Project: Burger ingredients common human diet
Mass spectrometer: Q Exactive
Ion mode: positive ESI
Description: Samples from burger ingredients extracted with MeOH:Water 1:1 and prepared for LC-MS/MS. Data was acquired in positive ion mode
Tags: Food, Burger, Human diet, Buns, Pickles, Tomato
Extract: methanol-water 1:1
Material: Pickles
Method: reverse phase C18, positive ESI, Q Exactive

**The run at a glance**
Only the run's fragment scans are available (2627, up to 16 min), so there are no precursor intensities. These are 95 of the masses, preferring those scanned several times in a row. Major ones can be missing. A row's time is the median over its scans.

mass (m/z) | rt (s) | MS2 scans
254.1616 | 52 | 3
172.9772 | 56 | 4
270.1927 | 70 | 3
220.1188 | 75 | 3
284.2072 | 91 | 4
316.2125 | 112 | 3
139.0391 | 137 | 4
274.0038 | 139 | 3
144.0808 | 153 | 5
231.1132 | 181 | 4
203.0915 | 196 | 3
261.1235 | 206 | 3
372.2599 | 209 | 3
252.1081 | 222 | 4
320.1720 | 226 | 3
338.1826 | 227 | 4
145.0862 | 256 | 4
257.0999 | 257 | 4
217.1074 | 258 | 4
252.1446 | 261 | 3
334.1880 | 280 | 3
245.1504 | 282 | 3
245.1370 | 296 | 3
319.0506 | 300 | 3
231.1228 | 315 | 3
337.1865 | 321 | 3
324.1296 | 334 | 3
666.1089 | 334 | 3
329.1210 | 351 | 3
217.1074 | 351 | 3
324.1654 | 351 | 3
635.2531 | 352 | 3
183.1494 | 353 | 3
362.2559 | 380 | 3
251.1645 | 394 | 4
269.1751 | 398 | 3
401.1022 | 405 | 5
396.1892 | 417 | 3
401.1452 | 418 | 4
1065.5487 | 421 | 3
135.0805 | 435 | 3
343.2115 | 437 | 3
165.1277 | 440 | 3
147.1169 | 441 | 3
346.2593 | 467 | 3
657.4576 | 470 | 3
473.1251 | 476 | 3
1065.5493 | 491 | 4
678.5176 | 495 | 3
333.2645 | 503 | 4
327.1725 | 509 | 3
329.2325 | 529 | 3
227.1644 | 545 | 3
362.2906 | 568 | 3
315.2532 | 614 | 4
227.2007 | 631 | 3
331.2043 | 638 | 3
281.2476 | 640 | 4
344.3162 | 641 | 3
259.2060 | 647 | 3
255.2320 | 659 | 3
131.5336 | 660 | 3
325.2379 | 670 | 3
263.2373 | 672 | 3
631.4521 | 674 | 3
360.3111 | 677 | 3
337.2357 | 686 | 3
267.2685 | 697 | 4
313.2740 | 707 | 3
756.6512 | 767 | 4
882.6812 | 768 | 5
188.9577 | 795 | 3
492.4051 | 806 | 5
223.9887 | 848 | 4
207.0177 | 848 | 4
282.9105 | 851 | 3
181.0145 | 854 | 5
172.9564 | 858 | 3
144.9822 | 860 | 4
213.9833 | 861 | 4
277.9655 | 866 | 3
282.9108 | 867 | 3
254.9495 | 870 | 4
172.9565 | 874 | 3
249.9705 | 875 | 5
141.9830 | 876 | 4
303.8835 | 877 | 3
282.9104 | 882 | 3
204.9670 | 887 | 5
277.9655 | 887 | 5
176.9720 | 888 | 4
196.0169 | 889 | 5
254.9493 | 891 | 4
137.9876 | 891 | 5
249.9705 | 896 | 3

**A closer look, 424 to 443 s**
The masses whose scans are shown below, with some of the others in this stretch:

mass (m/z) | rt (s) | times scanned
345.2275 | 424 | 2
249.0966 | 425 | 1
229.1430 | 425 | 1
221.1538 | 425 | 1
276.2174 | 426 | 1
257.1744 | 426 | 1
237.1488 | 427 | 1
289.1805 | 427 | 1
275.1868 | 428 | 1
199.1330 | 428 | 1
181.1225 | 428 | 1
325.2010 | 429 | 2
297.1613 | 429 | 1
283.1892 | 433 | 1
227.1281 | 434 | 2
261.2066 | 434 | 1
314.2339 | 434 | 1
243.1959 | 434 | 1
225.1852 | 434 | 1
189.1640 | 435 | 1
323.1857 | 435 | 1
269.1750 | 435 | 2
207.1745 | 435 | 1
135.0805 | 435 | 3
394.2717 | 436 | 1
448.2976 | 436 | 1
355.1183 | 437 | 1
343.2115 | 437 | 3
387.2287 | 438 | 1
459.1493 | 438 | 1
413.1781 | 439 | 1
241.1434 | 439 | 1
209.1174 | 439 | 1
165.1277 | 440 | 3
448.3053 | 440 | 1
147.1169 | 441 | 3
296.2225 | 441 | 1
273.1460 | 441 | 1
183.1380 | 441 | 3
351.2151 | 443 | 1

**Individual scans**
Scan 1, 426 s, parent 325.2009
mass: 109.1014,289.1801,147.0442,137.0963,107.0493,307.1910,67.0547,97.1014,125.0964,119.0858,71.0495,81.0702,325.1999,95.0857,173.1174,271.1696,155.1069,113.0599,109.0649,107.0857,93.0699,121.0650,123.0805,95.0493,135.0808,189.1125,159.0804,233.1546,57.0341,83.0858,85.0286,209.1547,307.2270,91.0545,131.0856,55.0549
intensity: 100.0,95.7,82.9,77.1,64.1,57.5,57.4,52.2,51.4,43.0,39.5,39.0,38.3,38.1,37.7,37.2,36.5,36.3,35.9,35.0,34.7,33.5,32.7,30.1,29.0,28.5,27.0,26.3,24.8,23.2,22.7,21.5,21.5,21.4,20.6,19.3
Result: The ion is C18H29O5+.
Peaks: 325.1999 precursor; 307.1910 C18H27O4+ loss of H2O; 289.1801 C18H25O3+ loss of 2 H2O; 271.1696 C18H23O2+ loss of 3 H2O; 233.1546 C15H21O2+ loss of C3H8O3; 209.1547 C13H21O2+; 189.1125 C9H17O4+; 173.1174 C9H17O3+; 159.0804 C11H11O+; 155.1069 C9H15O2+; 147.0442 C9H7O2+; 137.0963 C9H13O+; 135.0808 C9H11O+; 131.0856 C10H11+; 125.0964 C8H13O+; 123.0805 C8H11O+; 121.0650 C8H9O+; 119.0858 C9H11+; 113.0599 C6H9O2+; 109.1014 C8H13+; 109.0649 C7H9O+; 107.0857 C8H11+; 107.0493 C7H7O+; 97.1014 C7H13+; 95.0857 C7H11+; 95.0493 C6H7O+; 93.0699 C7H9+; 91.0545 C7H7+; 85.0286 C4H5O2+; 83.0858 C6H11+; 81.0702 C6H9+; 71.0495 C4H7O+; 67.0547 C5H7+; 57.0341 C3H5O+; 55.0549 C4H7+

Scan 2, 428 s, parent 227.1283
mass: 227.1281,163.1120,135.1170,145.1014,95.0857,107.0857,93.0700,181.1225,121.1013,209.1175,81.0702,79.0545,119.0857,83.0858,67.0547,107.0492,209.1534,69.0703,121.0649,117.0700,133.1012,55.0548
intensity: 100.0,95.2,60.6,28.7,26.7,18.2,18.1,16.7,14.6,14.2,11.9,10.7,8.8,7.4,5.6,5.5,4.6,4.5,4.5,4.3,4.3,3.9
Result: The ion is C12H19O4+.
Peaks: 227.1281 precursor; 209.1175 C12H17O3+ loss of H2O; 181.1225 C11H17O2+ loss of CH2O2; 163.1120 C11H15O+ loss of CH2O2 + H2O; 145.1014 C11H13+; 121.0649 C8H9O+; 119.0857 C9H11+; 117.0700 C9H9+; 107.0857 C8H11+; 107.0492 C7H7O+; 95.0857 C7H11+; 93.0700 C7H9+; 83.0858 C6H11+; 81.0702 C6H9+; 79.0545 C6H7+; 69.0703 C5H9+; 67.0547 C5H7+; 55.0548 C4H7+

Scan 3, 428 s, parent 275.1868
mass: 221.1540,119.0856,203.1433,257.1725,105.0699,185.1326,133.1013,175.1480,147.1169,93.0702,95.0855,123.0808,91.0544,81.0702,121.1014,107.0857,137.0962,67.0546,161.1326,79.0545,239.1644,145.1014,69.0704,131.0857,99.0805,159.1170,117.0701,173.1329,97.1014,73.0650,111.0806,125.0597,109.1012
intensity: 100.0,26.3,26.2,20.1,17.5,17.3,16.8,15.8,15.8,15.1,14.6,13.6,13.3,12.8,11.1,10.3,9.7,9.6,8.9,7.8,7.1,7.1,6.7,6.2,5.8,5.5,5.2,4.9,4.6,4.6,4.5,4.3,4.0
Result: Tentatively 7-hydroxytetradecanedioic acid, O=C(O)CCCCCCC(O)CCCCCC(=O)O or a related isomer (C14H26O5, [M+H]+).
Peaks: 239.1644 C14H23O3+ loss of 2 H2O; 221.1540 C14H21O2+ loss of 3 H2O; 203.1433 C14H19O+; 185.1326 C14H17+; 175.1480 C13H19+; 173.1329 C13H17+; 161.1326 C12H17+; 159.1170 C12H15+; 147.1169 C11H15+; 145.1014 C11H13+; 137.0962 C9H13O+; 131.0857 C10H11+; 125.0597 C7H9O2+; 123.0808 C8H11O+; 119.0856 C9H11+; 117.0701 C9H9+; 111.0806 C7H11O+; 109.1012 C8H13+; 107.0857 C8H11+; 105.0699 C8H9+; 99.0805 C6H11O+; 97.1014 C7H13+; 95.0855 C7H11+; 93.0702 C7H9+; 91.0544 C7H7+; 81.0702 C6H9+; 79.0545 C6H7+; 73.0650 C4H9O+; 69.0704 C5H9+; 67.0546 C5H7+
Chance of each structure for C14H26O5 [M+H]+: 20% 7-hydroxytetradecanedioic acid, O=C(O)CCCCCCC(O)CCCCCC(=O)O; 6% 3-hydroxytetradecanedioic acid, O=C(O)CCCCCCCCCCC(O)CC(=O)O; 5% 5-hydroxytetradecanedioic acid, O=C(O)CCCCCCCCC(O)CCCC(=O)O; 69% something else

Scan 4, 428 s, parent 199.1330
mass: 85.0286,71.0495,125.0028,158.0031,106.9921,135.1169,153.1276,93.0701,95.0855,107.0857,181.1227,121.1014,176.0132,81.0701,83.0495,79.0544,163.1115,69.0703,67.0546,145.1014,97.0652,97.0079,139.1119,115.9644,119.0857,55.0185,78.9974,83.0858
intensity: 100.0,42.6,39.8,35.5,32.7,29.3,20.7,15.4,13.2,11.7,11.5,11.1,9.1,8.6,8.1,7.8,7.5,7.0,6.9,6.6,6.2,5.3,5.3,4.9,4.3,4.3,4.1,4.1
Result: Ion C11H19O3+, likely [M+H]+ of C11H18O3; structure open.
Peaks: 181.1227 C11H17O2+ loss of H2O; 163.1115 C11H15O+ loss of 2 H2O; 153.1276 C10H17O+ loss of CH2O2; 145.1014 C11H13+ loss of 3 H2O; 139.1119 C9H15O+ loss of C2H4O2; 119.0857 C9H11+; 107.0857 C8H11+ loss of C3H8O3; 97.0652 C6H9O+; 95.0855 C7H11+; 93.0701 C7H9+; 85.0286 C4H5O2+; 83.0858 C6H11+; 83.0495 C5H7O+; 81.0701 C6H9+; 79.0544 C6H7+; 71.0495 C4H7O+; 69.0703 C5H9+; 67.0546 C5H7+; 55.0185 C3H3O+

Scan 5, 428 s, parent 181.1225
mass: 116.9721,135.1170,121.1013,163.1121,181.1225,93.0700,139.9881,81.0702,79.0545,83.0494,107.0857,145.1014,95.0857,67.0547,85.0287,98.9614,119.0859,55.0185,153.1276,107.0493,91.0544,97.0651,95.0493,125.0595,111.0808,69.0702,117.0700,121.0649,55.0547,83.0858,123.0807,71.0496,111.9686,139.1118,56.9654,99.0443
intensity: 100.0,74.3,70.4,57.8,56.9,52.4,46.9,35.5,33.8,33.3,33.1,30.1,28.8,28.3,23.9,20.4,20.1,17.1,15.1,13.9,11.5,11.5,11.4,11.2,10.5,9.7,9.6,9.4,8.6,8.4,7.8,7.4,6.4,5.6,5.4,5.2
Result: The ion is C11H17O2+.
Peaks: 181.1225 precursor; 163.1121 C11H15O+ loss of H2O; 153.1276 C10H17O+ loss of CO; 145.1014 C11H13+ loss of 2 H2O; 139.1118 C9H15O+ loss of C2H2O; 125.0595 C7H9O2+ loss of C4H8; 123.0807 C8H11O+ loss of C3H6O; 121.0649 C8H9O+ loss of C3H8O; 119.0859 C9H11+ loss of C2H6O2; 117.0700 C9H9+; 111.0808 C7H11O+ loss of C4H6O; 107.0857 C8H11+ loss of C3H6O2; 107.0493 C7H7O+ loss of C4H10O; 99.0443 C5H7O2+ loss of C6H10; 97.0651 C6H9O+ loss of C5H8O; 95.0857 C7H11+ loss of C4H6O2; 95.0493 C6H7O+ loss of C5H10O; 93.0700 C7H9+ loss of C4H8O2; 91.0544 C7H7+ loss of C4H10O2; 85.0287 C4H5O2+ loss of C7H12; 83.0858 C6H11+ loss of C5H6O2; 83.0494 C5H7O+ loss of C6H10O; 81.0702 C6H9+; 79.0545 C6H7+; 71.0496 C4H7O+; 69.0702 C5H9+; 67.0547 C5H7+; 55.0547 C4H7+; 55.0185 C3H3O+

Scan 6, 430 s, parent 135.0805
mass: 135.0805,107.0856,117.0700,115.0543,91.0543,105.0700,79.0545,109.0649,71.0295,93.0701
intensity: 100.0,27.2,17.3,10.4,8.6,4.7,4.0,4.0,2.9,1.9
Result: The ion is C9H11O+.
Peaks: 135.0805 precursor; 117.0700 C9H9+ loss of H2O; 109.0649 C7H9O+ loss of C2H2; 107.0856 C8H11+ loss of CO; 105.0700 C8H9+ loss of CH2O; 93.0701 C7H9+ loss of C2H2O; 91.0543 C7H7+ loss of C2H4O; 79.0545 C6H7+ loss of C3H4O

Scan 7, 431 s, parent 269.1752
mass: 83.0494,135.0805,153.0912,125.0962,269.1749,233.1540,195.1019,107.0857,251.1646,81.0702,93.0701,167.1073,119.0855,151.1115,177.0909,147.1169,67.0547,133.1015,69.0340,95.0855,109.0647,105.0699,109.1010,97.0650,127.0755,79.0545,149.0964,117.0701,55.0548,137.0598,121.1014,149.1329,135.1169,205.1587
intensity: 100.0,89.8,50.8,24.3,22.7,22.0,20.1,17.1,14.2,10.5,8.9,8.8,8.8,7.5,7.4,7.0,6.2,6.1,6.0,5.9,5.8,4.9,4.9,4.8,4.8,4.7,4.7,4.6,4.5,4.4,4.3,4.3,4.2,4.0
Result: The ion is C15H25O4+.
Peaks: 269.1749 precursor; 251.1646 C15H23O3+ loss of H2O; 233.1540 C15H21O2+ loss of 2 H2O; 205.1587 C14H21O+ loss of CH2O2 + H2O; 195.1019 C11H15O3+ loss of C4H10O; 167.1073 C10H15O2+; 153.0912 C9H13O2+; 151.1115 C10H15O+; 149.1329 C11H17+; 149.0964 C10H13O+; 147.1169 C11H15+; 137.0598 C8H9O2+; 135.0805 C9H11O+; 127.0755 C7H11O2+; 125.0962 C8H13O+; 119.0855 C9H11+; 117.0701 C9H9+; 109.1010 C8H13+; 109.0647 C7H9O+; 107.0857 C8H11+; 105.0699 C8H9+; 97.0650 C6H9O+; 95.0855 C7H11+; 93.0701 C7H9+; 83.0494 C5H7O+; 81.0702 C6H9+; 79.0545 C6H7+; 69.0340 C4H5O+; 67.0547 C5H7+; 55.0548 C4H7+

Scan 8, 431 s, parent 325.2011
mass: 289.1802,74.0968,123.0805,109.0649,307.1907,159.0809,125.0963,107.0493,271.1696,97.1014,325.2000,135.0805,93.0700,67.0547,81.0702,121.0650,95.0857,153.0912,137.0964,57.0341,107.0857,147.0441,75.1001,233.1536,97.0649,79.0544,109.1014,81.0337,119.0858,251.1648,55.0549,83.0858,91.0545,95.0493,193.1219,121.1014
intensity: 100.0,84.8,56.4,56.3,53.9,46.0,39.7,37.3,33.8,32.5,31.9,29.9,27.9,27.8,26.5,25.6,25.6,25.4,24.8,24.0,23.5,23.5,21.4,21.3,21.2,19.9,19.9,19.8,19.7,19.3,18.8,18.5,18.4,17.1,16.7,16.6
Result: The ion is C18H29O5+.
Peaks: 325.2000 precursor; 307.1907 C18H27O4+ loss of H2O; 289.1802 C18H25O3+ loss of 2 H2O; 271.1696 C18H23O2+ loss of 3 H2O; 251.1648 C15H23O3+ loss of C3H6O2; 233.1536 C15H21O2+ loss of C3H8O3; 193.1219 C12H17O2+; 159.0809 C11H11O+; 153.0912 C9H13O2+; 147.0441 C9H7O2+; 137.0964 C9H13O+; 135.0805 C9H11O+; 125.0963 C8H13O+; 123.0805 C8H11O+; 121.0650 C8H9O+; 119.0858 C9H11+; 109.1014 C8H13+; 109.0649 C7H9O+; 107.0857 C8H11+; 107.0493 C7H7O+; 97.1014 C7H13+; 97.0649 C6H9O+; 95.0857 C7H11+; 95.0493 C6H7O+; 93.0700 C7H9+; 91.0545 C7H7+; 83.0858 C6H11+; 81.0702 C6H9+; 81.0337 C5H5O+; 79.0544 C6H7+; 67.0547 C5H7+; 57.0341 C3H5O+; 55.0549 C4H7+

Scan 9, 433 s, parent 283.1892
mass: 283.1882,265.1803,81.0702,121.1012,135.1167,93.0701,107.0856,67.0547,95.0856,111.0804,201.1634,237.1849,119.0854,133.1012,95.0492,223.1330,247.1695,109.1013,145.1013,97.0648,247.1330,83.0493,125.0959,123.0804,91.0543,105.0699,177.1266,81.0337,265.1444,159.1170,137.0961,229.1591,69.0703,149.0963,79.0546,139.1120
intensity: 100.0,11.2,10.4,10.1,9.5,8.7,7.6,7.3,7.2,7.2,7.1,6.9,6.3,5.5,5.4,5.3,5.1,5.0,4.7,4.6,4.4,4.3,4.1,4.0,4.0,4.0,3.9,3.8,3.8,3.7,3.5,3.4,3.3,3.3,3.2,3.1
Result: Precursor loses CH2O2 to 237.1849. By mass alone: 149.0963 C10H13O+, 139.1120 C9H15O+, 137.0961 C9H13O+, 125.0959 C8H13O+, 123.0804 C8H11O+, 119.0854 C9H11+, 111.0804 C7H11O+, 109.1013 C8H13+, 107.0856 C8H11+, 105.0699 C8H9+, 97.0648 C6H9O+, 95.0856 C7H11+, 95.0492 C6H7O+, 93.0701 C7H9+, 91.0543 C7H7+, 83.0493 C5H7O+, 81.0702 C6H9+, 81.0337 C5H5O+, 79.0546 C6H7+, 69.0703 C5H9+, 67.0547 C5H7+.

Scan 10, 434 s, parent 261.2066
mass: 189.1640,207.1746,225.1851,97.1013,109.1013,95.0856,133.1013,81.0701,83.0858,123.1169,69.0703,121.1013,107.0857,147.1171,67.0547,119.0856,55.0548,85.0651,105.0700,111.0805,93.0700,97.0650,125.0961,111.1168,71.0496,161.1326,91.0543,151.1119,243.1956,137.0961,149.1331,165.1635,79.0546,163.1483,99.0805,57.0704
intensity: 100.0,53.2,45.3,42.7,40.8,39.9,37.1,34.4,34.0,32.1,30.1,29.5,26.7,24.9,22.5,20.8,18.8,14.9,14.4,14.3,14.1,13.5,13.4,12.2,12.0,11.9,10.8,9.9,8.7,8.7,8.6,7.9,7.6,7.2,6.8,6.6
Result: Ion C14H29O4+, likely [M+H]+ of C14H28O4; structure open.
Peaks: 243.1956 C14H27O3+ loss of H2O; 225.1851 C14H25O2+ loss of 2 H2O; 207.1746 C14H23O+ loss of 3 H2O; 189.1640 C14H21+; 165.1635 C12H21+; 163.1483 C12H19+; 161.1326 C12H17+; 149.1331 C11H17+; 147.1171 C11H15+; 137.0961 C9H13O+; 125.0961 C8H13O+; 123.1169 C9H15+; 119.0856 C9H11+; 111.1168 C8H15+; 111.0805 C7H11O+; 109.1013 C8H13+; 107.0857 C8H11+; 105.0700 C8H9+; 99.0805 C6H11O+; 97.1013 C7H13+; 97.0650 C6H9O+; 95.0856 C7H11+; 93.0700 C7H9+; 91.0543 C7H7+; 85.0651 C5H9O+; 83.0858 C6H11+; 81.0701 C6H9+; 79.0546 C6H7+; 71.0496 C4H7O+; 69.0703 C5H9+; 67.0547 C5H7+; 57.0704 C4H9+; 55.0548 C4H7+

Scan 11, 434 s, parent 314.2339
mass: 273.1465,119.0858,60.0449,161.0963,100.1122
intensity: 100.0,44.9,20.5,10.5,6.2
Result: By mass alone: 100.1122 C6H14N+, 60.0449 C2H6NO+.

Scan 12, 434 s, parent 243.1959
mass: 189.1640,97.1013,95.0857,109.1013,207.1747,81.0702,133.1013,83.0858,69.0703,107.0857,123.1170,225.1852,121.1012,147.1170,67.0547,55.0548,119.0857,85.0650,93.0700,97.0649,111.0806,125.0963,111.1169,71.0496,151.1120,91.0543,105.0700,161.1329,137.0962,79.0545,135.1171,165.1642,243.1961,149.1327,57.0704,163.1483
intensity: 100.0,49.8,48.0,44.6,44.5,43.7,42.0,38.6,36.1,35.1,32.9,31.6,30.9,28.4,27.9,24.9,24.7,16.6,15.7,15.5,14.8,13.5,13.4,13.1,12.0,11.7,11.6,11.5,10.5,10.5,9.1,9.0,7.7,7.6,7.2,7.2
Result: Comes out with scan 10, and the two masses fit one molecule, C14H28O4, as [M+H]+ there and [M+H-H2O]+ here. So this ion is probably C14H27O3+.
Peaks: 243.1961 precursor; 225.1852 C14H25O2+ loss of H2O; 207.1747 C14H23O+ loss of 2 H2O; 189.1640 C14H21+ loss of 3 H2O; 165.1642 C12H21+ loss of C2H6O3; 163.1483 C12H19+; 149.1327 C11H17+; 147.1170 C11H15+; 125.0963 C8H13O+; 123.1170 C9H15+; 119.0857 C9H11+; 111.1169 C8H15+; 111.0806 C7H11O+; 109.1013 C8H13+; 107.0857 C8H11+; 105.0700 C8H9+; 97.1013 C7H13+; 97.0649 C6H9O+; 95.0857 C7H11+; 93.0700 C7H9+; 91.0543 C7H7+; 85.0650 C5H9O+; 83.0858 C6H11+; 81.0702 C6H9+; 79.0545 C6H7+; 69.0703 C5H9+; 67.0547 C5H7+; 57.0704 C4H9+; 55.0548 C4H7+

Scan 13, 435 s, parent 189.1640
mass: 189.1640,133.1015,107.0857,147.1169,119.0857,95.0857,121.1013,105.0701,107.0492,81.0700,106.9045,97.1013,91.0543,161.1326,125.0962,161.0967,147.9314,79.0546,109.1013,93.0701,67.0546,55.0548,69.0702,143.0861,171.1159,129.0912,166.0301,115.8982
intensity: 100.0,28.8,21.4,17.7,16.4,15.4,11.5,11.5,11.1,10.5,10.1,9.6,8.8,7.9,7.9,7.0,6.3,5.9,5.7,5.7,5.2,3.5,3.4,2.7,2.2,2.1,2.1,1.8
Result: The ion is C14H21+.
Peaks: 189.1640 precursor; 161.1326 C12H17+ loss of C2H4; 147.1169 C11H15+ loss of C3H6; 119.0857 C9H11+ loss of C5H10; 109.1013 C8H13+ loss of C6H8; 107.0857 C8H11+ loss of C6H10; 105.0701 C8H9+ loss of C6H12; 97.1013 C7H13+ loss of C7H8; 95.0857 C7H11+ loss of C7H10; 93.0701 C7H9+ loss of C7H12; 91.0543 C7H7+ loss of C7H14; 81.0700 C6H9+; 79.0546 C6H7+; 69.0702 C5H9+; 67.0546 C5H7+; 55.0548 C4H7+

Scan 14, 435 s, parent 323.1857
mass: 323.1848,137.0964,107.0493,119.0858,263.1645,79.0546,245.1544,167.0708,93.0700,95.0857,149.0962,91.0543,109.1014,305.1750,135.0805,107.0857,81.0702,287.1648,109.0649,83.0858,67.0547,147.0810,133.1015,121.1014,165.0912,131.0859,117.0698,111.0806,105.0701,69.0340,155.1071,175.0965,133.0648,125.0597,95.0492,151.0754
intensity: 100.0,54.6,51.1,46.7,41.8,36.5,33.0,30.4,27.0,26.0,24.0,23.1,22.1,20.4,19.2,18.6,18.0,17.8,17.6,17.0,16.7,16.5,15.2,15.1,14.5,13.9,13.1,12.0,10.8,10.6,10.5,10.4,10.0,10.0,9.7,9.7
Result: The ion is C18H27O5+.
Peaks: 323.1848 precursor; 305.1750 C18H25O4+ loss of H2O; 287.1648 C18H23O3+ loss of 2 H2O; 263.1645 C16H23O3+ loss of C2H4O2; 245.1544 C16H21O2+ loss of C2H6O3; 175.0965 C8H15O4+; 167.0708 C9H11O3+; 165.0912 C10H13O2+; 155.1071 C9H15O2+; 151.0754 C9H11O2+; 149.0962 C10H13O+; 147.0810 C10H11O+; 137.0964 C9H13O+; 135.0805 C9H11O+; 133.0648 C9H9O+; 131.0859 C10H11+; 125.0597 C7H9O2+; 119.0858 C9H11+; 117.0698 C9H9+; 111.0806 C7H11O+; 109.1014 C8H13+; 109.0649 C7H9O+; 107.0857 C8H11+; 107.0493 C7H7O+; 105.0701 C8H9+; 95.0857 C7H11+; 95.0492 C6H7O+; 93.0700 C7H9+; 91.0543 C7H7+; 83.0858 C6H11+; 81.0702 C6H9+; 79.0546 C6H7+; 69.0340 C4H5O+; 67.0547 C5H7+

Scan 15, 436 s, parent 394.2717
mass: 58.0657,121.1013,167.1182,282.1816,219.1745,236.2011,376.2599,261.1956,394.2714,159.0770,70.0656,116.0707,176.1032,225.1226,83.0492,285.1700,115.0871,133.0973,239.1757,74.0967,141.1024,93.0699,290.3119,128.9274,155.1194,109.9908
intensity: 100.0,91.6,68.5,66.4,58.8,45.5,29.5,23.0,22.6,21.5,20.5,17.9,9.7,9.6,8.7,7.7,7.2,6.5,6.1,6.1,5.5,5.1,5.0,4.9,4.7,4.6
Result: Ion formula probably C21H36N3O4+.
Peaks: 394.2714 precursor; 376.2599 C21H34N3O3+ loss of H2O; 282.1816 C14H24N3O3+; 261.1956 C16H25N2O+; 239.1757 C13H23N2O2+; 236.2011 C15H26NO+; 219.1745 C15H23O+; 176.1032 C6H14N3O3+; 167.1182 C9H15N2O+; 159.0770 C6H11N2O3+; 141.1024 C7H13N2O+; 116.0707 C5H10NO2+; 115.0871 C5H11N2O+; 93.0699 C7H9+; 83.0492 C5H7O+; 74.0967 C4H12N+; 70.0656 C4H8N+; 58.0657 C3H8N+

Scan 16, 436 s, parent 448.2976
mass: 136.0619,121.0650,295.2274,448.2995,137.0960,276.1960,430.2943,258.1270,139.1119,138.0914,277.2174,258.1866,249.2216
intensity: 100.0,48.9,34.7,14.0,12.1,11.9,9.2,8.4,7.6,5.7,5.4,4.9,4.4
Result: By mass alone: 139.1119 C9H15O+, 138.0914 C8H12NO+, 137.0960 C9H13O+, 136.0619 C5H6N5+, 121.0650 C8H9O+.

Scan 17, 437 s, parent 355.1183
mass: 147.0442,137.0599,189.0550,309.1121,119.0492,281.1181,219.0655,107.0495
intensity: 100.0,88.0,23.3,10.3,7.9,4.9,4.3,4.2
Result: The ion is C20H19O6+.
Peaks: 309.1121 C19H17O4+ loss of CH2O2; 281.1181 C18H17O3+ loss of C2H2O3; 219.0655 C12H11O4+; 189.0550 C11H9O3+; 147.0442 C9H7O2+; 137.0599 C8H9O2+; 119.0492 C8H7O+; 107.0495 C7H7O+

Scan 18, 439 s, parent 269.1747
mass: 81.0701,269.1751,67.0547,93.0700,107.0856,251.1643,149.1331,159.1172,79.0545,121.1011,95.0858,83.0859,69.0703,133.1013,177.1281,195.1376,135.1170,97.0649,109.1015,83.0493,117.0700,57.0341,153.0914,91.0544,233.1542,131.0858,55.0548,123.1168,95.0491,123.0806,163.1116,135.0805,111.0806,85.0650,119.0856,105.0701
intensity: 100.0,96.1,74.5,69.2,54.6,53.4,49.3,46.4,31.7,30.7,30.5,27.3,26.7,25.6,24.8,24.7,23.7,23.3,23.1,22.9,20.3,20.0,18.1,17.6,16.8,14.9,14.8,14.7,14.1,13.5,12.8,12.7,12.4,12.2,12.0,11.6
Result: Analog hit: FA 18:2;O3 | [M+H-H2O]+ | delta -42.0470 | -C3H6. 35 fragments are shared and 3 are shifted. That gives C15H25O4+. The link is tentative.
Peaks: 269.1751 precursor; 251.1643 C15H23O3+ loss of H2O; 233.1542 C15H21O2+ loss of 2 H2O; 195.1376 C12H19O2+ loss of C3H6O2; 177.1281 C12H17O+ loss of C3H8O3; 163.1116 C11H15O+; 159.1172 C12H15+; 153.0914 C9H13O2+; 149.1331 C11H17+; 135.0805 C9H11O+; 131.0858 C10H11+; 123.1168 C9H15+; 123.0806 C8H11O+; 119.0856 C9H11+; 117.0700 C9H9+; 111.0806 C7H11O+; 109.1015 C8H13+; 107.0856 C8H11+; 105.0701 C8H9+; 97.0649 C6H9O+; 95.0858 C7H11+; 95.0491 C6H7O+; 93.0700 C7H9+; 91.0544 C7H7+; 83.0859 C6H11+; 83.0493 C5H7O+; 81.0701 C6H9+; 79.0545 C6H7+; 69.0703 C5H9+; 67.0547 C5H7+; 55.0548 C4H7+

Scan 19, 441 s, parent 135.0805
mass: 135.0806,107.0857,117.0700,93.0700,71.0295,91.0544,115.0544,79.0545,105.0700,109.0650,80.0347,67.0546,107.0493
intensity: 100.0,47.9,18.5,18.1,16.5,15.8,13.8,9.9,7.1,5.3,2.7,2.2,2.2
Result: The ion is C9H11O+.
Peaks: 135.0806 precursor; 117.0700 C9H9+ loss of H2O; 109.0650 C7H9O+ loss of C2H2; 107.0857 C8H11+ loss of CO; 107.0493 C7H7O+ loss of C2H4; 105.0700 C8H9+ loss of CH2O; 93.0700 C7H9+ loss of C2H2O; 91.0544 C7H7+ loss of C2H4O; 79.0545 C6H7+ loss of C3H4O; 67.0546 C5H7+ loss of C4H4O

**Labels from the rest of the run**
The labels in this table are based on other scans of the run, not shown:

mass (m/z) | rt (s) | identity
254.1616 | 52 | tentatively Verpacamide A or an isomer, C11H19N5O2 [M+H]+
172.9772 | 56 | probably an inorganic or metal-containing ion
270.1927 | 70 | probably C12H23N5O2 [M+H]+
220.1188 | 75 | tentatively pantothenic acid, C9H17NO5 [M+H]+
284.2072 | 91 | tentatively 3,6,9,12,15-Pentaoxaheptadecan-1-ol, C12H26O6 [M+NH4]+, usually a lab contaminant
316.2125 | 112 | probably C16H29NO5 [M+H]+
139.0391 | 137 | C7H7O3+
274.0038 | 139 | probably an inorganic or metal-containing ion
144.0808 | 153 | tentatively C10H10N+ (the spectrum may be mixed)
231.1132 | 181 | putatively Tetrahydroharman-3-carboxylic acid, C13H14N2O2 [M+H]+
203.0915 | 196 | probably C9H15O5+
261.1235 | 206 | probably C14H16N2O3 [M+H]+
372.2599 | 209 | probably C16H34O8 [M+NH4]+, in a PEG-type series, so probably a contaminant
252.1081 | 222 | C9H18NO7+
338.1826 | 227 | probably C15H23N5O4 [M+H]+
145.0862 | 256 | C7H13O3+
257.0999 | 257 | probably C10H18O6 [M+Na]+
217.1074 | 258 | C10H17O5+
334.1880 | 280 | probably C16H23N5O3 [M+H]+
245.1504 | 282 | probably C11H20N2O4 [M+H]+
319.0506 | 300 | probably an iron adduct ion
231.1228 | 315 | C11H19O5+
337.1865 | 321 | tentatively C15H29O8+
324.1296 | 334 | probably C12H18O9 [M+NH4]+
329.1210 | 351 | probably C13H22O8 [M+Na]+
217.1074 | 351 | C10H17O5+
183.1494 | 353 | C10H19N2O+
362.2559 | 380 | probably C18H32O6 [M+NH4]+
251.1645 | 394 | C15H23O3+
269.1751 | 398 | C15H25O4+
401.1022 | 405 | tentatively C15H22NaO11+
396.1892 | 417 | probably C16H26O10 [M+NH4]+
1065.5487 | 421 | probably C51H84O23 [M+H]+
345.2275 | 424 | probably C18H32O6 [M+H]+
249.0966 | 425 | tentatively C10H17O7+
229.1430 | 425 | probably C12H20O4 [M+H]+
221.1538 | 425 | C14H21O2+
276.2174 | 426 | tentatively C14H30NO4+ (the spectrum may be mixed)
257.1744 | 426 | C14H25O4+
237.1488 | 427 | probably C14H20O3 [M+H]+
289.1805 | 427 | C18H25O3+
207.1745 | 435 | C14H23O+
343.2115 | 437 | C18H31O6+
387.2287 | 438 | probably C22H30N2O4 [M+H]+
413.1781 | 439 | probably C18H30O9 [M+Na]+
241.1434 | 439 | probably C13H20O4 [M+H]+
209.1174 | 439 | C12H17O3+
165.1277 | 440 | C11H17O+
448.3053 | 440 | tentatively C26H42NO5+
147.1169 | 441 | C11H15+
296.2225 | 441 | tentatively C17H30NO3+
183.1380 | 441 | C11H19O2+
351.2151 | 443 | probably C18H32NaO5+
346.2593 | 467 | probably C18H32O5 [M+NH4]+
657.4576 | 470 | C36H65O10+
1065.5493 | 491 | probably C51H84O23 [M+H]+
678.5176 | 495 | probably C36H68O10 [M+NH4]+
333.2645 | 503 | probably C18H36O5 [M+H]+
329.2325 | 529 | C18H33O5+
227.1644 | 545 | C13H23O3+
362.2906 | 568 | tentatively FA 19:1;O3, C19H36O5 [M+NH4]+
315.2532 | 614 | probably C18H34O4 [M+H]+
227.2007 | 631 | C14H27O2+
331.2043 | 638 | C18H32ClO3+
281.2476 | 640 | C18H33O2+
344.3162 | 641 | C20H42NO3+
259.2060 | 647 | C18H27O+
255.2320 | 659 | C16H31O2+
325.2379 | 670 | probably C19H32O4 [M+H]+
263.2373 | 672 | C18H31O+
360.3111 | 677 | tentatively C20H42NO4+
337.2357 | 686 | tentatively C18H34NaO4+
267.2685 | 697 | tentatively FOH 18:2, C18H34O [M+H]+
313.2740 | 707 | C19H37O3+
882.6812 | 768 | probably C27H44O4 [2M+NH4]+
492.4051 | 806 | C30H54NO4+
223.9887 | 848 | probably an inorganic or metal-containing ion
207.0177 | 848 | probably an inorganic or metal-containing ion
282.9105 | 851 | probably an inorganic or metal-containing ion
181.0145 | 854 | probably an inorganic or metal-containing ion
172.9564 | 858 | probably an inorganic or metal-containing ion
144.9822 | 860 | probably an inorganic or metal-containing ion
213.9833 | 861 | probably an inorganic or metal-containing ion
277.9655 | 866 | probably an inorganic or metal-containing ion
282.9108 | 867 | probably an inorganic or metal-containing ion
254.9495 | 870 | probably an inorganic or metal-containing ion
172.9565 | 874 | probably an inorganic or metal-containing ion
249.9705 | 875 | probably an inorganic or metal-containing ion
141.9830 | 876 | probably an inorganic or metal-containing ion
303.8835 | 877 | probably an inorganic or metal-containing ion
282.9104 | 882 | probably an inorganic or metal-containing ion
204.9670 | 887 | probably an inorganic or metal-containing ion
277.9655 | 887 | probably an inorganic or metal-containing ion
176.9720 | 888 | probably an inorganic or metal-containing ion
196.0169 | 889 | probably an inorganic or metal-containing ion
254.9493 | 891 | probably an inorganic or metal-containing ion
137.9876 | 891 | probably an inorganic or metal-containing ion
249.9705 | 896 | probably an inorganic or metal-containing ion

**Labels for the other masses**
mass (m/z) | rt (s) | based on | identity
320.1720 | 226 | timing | probably [M+H-H2O]+ of the molecule that gives 338.1826 (C15H23N5O4)
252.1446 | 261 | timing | probably [M+NH4]+ of the molecule that gives 257.0999 (C10H18O6)
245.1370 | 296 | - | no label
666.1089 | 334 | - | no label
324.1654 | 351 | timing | probably [M+NH4]+ of the molecule that gives 329.1210 (C13H22O8)
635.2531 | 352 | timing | probably [2M+Na]+ of the molecule that gives 329.1210 (C13H22O8)
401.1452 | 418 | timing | probably [M+Na]+ of the molecule that gives 396.1892 (C16H26O10)
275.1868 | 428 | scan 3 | tentatively 7-hydroxytetradecanedioic acid or an isomer, C14H26O5 [M+H]+
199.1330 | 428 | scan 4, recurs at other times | probably C11H18O3 [M+H]+ (perhaps background, or a peak's tail)
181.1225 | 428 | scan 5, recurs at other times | C11H17O2+ (perhaps background, or a peak's tail)
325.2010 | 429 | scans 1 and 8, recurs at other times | C18H29O5+ (perhaps background, or a peak's tail)
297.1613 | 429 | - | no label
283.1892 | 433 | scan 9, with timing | probably [M+Na]+ of the molecule that gives 261.2066 (C14H28O4)
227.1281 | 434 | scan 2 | C12H19O4+
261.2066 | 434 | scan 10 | probably C14H28O4 [M+H]+
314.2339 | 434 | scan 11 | no label
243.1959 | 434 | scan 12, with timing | probably [M+H-H2O]+ of the molecule that gives 261.2066 (C14H28O4)
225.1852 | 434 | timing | probably [M+H-2H2O]+ of the molecule that gives 261.2066 (C14H28O4)
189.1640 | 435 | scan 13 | C14H21+
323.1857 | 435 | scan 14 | C18H27O5+
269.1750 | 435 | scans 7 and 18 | C15H25O4+
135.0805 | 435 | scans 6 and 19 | C9H11O+
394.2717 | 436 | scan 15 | tentatively C21H36N3O4+
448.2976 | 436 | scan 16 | no label
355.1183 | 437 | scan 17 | C20H19O6+
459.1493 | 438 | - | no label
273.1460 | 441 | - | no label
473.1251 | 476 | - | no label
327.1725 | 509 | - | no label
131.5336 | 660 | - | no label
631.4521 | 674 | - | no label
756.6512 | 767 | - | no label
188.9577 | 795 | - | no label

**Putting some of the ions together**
- At 227 s, 2 masses probably come from one molecule, C15H23N5O4: 338.1826 [M+H]+ and 320.1720 [M+H-H2O]+.
- At 257 s, 2 masses probably come from one molecule, C10H18O6: 257.0999 [M+Na]+ and 252.1446 [M+NH4]+.
- At 351 s, 3 masses probably come from one molecule, C13H22O8: 329.1210 [M+Na]+, 324.1654 [M+NH4]+ and 635.2531 [2M+Na]+.
- At 417 s, 2 masses probably come from one molecule, C16H26O10: 396.1892 [M+NH4]+ and 401.1452 [M+Na]+.
- At 434 s, 4 masses probably come from one molecule, C14H28O4: 261.2066 [M+H]+, 283.1892 [M+Na]+, 243.1959 [M+H-H2O]+ and 225.1852 [M+H-2H2O]+.